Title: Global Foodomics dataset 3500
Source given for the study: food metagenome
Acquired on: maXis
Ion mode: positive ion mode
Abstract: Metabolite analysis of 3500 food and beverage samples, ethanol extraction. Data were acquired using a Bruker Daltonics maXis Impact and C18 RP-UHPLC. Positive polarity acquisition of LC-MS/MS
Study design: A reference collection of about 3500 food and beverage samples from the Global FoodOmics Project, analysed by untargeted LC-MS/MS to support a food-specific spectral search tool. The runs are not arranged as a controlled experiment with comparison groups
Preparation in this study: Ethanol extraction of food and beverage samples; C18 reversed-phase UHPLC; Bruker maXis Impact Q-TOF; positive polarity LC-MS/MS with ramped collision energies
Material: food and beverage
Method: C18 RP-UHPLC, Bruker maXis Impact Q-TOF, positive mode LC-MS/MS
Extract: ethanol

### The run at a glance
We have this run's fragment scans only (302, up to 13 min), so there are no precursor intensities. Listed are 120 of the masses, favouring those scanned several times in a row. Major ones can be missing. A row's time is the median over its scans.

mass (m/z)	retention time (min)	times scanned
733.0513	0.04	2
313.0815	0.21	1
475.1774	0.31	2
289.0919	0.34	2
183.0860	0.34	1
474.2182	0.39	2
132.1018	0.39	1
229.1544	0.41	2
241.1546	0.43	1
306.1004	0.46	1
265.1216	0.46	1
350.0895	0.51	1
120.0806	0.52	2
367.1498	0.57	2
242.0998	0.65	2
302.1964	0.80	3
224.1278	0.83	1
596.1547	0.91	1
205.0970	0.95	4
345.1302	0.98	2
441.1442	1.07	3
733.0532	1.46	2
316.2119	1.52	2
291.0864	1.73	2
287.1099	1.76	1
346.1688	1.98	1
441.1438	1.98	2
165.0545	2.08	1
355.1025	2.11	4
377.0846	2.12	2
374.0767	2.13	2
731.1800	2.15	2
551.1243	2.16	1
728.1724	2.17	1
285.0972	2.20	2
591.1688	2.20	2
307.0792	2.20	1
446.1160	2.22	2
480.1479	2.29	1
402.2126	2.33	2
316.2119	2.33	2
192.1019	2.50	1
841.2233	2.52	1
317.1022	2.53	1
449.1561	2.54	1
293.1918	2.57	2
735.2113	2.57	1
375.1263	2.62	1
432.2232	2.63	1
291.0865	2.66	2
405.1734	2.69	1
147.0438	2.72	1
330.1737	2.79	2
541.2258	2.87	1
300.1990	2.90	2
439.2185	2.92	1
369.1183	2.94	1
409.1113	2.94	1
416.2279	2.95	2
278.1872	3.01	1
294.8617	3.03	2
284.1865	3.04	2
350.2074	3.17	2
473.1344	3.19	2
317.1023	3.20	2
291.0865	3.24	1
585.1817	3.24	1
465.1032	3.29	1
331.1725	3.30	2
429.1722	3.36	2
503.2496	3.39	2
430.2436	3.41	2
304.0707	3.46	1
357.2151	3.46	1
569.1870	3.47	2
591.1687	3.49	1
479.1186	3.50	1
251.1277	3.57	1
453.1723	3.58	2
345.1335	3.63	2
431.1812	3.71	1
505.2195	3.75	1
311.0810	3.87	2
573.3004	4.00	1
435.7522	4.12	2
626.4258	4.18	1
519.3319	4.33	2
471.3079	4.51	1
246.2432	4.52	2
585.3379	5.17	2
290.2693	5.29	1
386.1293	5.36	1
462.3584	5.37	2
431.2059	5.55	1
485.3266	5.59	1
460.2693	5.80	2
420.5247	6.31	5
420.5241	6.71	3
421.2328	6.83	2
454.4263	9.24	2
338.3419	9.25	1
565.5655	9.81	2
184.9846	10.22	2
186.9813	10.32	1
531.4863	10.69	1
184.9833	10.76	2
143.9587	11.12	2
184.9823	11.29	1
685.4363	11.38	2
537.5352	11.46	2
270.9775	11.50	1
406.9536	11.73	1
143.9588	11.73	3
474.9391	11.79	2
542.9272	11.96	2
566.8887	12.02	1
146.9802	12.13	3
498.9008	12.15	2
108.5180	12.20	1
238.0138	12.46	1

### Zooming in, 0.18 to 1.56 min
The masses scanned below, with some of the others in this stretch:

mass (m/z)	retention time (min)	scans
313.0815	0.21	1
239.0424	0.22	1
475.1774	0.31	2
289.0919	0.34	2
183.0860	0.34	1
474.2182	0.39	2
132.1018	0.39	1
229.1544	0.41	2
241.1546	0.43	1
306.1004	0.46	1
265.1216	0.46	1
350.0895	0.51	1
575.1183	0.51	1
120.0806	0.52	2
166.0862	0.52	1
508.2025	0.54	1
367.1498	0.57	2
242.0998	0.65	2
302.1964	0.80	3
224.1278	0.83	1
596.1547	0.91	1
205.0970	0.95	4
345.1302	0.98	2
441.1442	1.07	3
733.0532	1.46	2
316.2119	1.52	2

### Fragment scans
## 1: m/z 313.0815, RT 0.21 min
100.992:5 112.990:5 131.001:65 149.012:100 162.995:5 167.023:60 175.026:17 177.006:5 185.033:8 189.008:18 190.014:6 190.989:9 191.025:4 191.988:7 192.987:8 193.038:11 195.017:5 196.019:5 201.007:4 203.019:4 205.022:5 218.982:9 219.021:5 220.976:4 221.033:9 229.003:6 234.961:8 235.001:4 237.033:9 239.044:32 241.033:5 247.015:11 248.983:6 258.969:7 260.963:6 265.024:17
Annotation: Reads as metal adduct ion. Confidence 0.65.

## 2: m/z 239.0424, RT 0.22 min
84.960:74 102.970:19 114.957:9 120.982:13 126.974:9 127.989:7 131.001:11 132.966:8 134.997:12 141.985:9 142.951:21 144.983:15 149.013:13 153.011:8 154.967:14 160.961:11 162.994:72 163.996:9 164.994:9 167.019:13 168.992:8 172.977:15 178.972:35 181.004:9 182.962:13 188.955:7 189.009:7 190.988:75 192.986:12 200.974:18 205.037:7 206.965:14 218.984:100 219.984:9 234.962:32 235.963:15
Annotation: Reads as inorganic or metal-containing ion. Confidence 0.80.

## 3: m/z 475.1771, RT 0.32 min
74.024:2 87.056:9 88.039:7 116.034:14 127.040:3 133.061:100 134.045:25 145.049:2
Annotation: Small ions: 116.034 C4H6NO3+, 88.039 C3H6NO2+, 87.056 C3H7N2O+.

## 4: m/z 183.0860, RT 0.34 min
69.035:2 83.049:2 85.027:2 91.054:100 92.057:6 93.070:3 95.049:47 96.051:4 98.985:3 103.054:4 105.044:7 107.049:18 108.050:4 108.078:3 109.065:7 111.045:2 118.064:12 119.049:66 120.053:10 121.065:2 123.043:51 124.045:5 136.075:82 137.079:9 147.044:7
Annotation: The ion is C6H15O6+. Much of the strong signal is not assigned to this ion.

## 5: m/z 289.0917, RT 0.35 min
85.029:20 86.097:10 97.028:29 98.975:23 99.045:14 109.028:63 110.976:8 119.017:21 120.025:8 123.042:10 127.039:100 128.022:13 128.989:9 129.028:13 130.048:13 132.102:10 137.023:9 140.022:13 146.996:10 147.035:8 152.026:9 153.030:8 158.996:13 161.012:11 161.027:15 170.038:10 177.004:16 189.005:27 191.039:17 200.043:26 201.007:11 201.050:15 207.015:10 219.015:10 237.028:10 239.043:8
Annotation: Mass differences fit C6H10O5 to 127.039, C6H12O6 to 109.028. Small ions: 127.039 C6H7O3+, 109.028 C6H5O2+, 97.028 C5H5O2+, 86.097 C5H12N+.

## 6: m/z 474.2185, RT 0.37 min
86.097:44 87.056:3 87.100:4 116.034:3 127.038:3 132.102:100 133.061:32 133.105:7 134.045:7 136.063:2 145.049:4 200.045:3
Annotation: Small ions: 132.102 C6H14NO2+, 86.097 C5H12N+.

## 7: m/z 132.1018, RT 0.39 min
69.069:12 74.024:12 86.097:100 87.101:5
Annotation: [M+H]+ of C6H13NO2; probably Isoleucine, CCC(C)C(N)C(=O)O or a near isomer. Confidence 0.83. Class: Carboxylic acids and derivatives.
Assigned peaks: 86.097 C5H12N+ loss of CH2O2; 74.024 C2H4NO2+ loss of C4H10; 69.069 C5H9+ loss of CH5NO2

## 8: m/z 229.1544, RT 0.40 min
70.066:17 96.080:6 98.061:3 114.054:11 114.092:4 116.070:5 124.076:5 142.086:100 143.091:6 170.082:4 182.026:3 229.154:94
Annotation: Tentatively Tmap, CC(C(=O)N1CCCC1C(=O)[O-])[N+](C)(C)C (C11H21N2O3, [M]+). A better scan would help confirm this. Confidence 0.60.
Structure candidates for C11H20N2O3 [M]+, most likely first: Tmap, CC(C(=O)N1CCCC1C(=O)[O-])[N+](C)(C)C: 60%; not listed: 40%
Assigned peaks: 229.154 precursor; 142.086 C7H12NO2+ loss of C4H9NO; 124.076 C7H10NO+ loss of C4H11NO2; 116.070 C5H10NO2+ loss of C6H11NO; 114.054 C5H8NO2+ loss of C6H13NO; 96.080 C6H10N+ loss of C5H11NO3

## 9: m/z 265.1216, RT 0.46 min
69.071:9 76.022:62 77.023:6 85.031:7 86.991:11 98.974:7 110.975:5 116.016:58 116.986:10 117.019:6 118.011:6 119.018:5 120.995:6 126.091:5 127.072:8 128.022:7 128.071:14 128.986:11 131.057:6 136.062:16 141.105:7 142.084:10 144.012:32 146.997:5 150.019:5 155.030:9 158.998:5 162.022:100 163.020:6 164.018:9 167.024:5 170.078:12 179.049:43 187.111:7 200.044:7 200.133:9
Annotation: Small ions: 136.062 C5H6N5+, 128.071 C6H10NO2+.

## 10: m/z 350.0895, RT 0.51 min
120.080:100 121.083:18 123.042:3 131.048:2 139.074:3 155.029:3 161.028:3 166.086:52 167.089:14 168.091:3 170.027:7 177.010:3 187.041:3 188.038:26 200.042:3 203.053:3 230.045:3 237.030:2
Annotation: Tentative composition C13H20NO8S+. A better scan would help confirm this. Confidence 0.69.
Assigned peaks: 188.038 C7H10NO3S+ loss of C6H10O5; 170.027 C7H8NO2S+ loss of C6H12O6; 166.086 C9H12NO2+ loss of C4H8O6S; 120.080 C8H10N+

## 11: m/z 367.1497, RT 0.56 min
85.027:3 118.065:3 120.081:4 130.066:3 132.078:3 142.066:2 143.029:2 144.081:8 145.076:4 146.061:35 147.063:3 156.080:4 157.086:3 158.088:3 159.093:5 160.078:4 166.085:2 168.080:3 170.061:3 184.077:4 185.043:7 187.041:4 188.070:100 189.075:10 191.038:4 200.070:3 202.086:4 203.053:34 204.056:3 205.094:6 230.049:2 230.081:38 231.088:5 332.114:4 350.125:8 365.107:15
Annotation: C17H23N2O7+; most likely C17H22N2O7 as [M+H]+. No structure assigned. Confidence 0.95.
Structure candidates for C17H22N2O7 [M+H]+, most likely first: Tryptophan 2-C-mannoside, NC(Cc1c(C2OC(CO)C(O)C(O)C2O)[nH]c2ccccc12)C(=O)O: 29%; 1-beta-D-Glucopyranosyl-L-tryptophan, NC(Cc1cn(C2OC(CO)C(O)C(O)C2O)c2ccccc12)C(=O)O: 9%; NC(Cc1c[nH]c2ccccc12)C(=O)OC1C(O)OC(CO)C(O)C1O: 4%; not listed: 58%
Assigned peaks: 332.114 C17H18NO6+ loss of H2O + NH3; 230.081 C13H12NO3+ loss of C4H11NO4; 202.086 C12H12NO2+ loss of C5H11NO5; 188.070 C11H10NO2+ loss of C6H13NO5; 156.080 C11H10N+; 146.061 C9H8NO+; 145.076 C9H9N2+; 144.081 C10H10N+; 120.081 C8H10N+

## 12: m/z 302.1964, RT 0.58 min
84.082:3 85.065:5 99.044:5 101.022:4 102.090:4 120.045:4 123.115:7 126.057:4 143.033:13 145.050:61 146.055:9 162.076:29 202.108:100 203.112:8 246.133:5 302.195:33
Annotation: [M+H]+ of C15H27NO5, probably CC1(C)CC(O)CC(C)(C)N1CCOC(=O)CCC(=O)O. Confidence 0.72.
Structure candidates for C15H27NO5 [M+H]+, most likely first: CC1(C)CC(O)CC(C)(C)N1CCOC(=O)CCC(=O)O: 72%; not listed: 28%
Assigned peaks: 302.195 precursor; 246.133 C11H20NO5+ loss of C4H8; 202.108 C9H16NO4+ loss of C6H12O; 162.076 C6H12NO4+ loss of C9H16O; 145.050 C6H9O4+ from *CCOC(=O)CCC(=O)O; 143.033 C6H7O4+ loss of C9H21NO; 99.044 C5H7O2+; 85.065 C5H9O+

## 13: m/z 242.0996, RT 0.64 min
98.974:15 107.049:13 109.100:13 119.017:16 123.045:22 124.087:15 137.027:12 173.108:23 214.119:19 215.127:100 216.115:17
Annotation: The ion is C9H17NNaO5+. Another ion of the same compound would help confirm this. Much of the strong signal is not assigned to this ion.

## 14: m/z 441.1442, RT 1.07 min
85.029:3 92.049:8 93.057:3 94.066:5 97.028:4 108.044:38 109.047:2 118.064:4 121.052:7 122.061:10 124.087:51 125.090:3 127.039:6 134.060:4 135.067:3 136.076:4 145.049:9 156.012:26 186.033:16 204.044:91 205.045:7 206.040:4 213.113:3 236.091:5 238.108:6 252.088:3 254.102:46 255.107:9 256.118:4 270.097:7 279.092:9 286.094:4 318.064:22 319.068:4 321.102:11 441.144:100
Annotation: [M+H]+ of C18H24N4O7S, probably Cc1cc(C)nc(NS(=O)(=O)c2ccc(NC3OC(CO)C(O)C(O)C3O)cc2)n1. Confidence 0.76. Class: Benzene and substituted derivatives.
Structure candidates for C18H24N4O7S [M+H]+, most likely first: Cc1cc(C)nc(NS(=O)(=O)c2ccc(NC3OC(CO)C(O)C(O)C3O)cc2)n1: 76%; not listed: 24%
Assigned peaks: 441.144 precursor; 321.102 C14H17N4O3S+ loss of C4H8O4; 318.064 C12H16NO7S+ from *S(=O)(=O)c1ccc(NC2OC(CO)C(O)C(O)C2O)cc1; 270.097 C12H16NO6+ loss of C6H9N3OS; 256.118 C12H18NO5+ from *c1ccc(NC2OC(CO)C(O)C(O)C2O)cc1; 254.102 C12H16NO5+ from *c1ccc(NC2OC(CO)C(O)C(O)C2O)cc1; 238.108 C12H16NO4+; 236.091 C12H14NO4+; 156.012 C6H6NO2S+; 145.049 C6H9O4+; 136.076 C8H10NO+; 134.060 C8H8NO+; 127.039 C6H7O3+; 124.087 C6H10N3+ from *Nc1nc(C)cc(C)n1; 108.044 C6H6NO+; 97.028 C5H5O2+; 94.066 C6H8N+; 92.049 C6H6N+

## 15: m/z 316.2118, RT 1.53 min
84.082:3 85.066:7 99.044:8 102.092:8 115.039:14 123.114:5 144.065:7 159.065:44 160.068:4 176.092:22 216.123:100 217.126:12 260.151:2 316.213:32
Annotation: Tentatively COC(=O)CCC(=O)OCCN1C(C)(C)CC(O)CC1(C)C (C16H29NO5, [M+H]+). Confidence 0.65.
Structure candidates for C16H29NO5 [M+H]+, most likely first: COC(=O)CCC(=O)OCCN1C(C)(C)CC(O)CC1(C)C: 65%; C=C(CC(=O)OC)OOCCN1C(C)(C)CC(O)CC1(C)C: 6%; COC(=O)CCC(=O)OCCN1C(C)(C)CCC(O)C1(C)C: 3%; not listed: 26%
Assigned peaks: 316.213 precursor; 216.123 C10H18NO4+ loss of C6H12O; 176.092 C7H14NO4+ loss of C9H16O; 159.065 C7H11O4+ loss of C9H19NO; 144.065 C6H10NO3+ loss of C10H20O2; 115.039 C5H7O3+; 102.092 C5H12NO+; 99.044 C5H7O2+

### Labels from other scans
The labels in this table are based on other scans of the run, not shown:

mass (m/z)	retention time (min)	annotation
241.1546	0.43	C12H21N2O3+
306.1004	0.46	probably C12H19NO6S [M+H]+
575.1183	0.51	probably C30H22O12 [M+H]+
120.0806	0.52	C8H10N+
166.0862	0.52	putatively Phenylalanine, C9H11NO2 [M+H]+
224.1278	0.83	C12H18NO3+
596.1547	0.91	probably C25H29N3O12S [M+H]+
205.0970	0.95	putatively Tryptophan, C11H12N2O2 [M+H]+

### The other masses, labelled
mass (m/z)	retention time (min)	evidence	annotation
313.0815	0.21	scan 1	probably a metal adduct ion
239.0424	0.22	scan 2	probably an inorganic or metal-containing ion
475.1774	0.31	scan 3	no label
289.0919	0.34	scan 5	no label
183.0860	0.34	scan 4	probably C6H15O6+ (the spectrum may be mixed)
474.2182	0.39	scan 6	no label
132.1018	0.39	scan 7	likely Isoleucine or an isomer, C6H13NO2 [M+H]+
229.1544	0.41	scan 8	tentatively Tmap, C11H21N2O3 [M]+
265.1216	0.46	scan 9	no label
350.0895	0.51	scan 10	tentatively C13H20NO8S+
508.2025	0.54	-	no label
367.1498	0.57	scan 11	probably C17H22N2O7 [M+H]+
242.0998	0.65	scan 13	probably C9H17NNaO5+ (the spectrum may be mixed)
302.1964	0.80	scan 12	likely CC1(C)CC(O)CC(C)(C)N1CCOC(=O)CCC(=O)O, C15H27NO5 [M+H]+, usually a lab contaminant
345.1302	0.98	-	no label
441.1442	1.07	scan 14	likely Cc1cc(C)nc(NS(=O)(=O)c2ccc(NC3OC(CO)C(O)C(O)C3O)cc2)n1, C18H24N4O7S [M+H]+
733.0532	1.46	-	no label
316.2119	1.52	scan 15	tentatively COC(=O)CCC(=O)OCCN1C(C)(C)CC(O)CC1(C)C, C16H29NO5 [M+H]+, usually a lab contaminant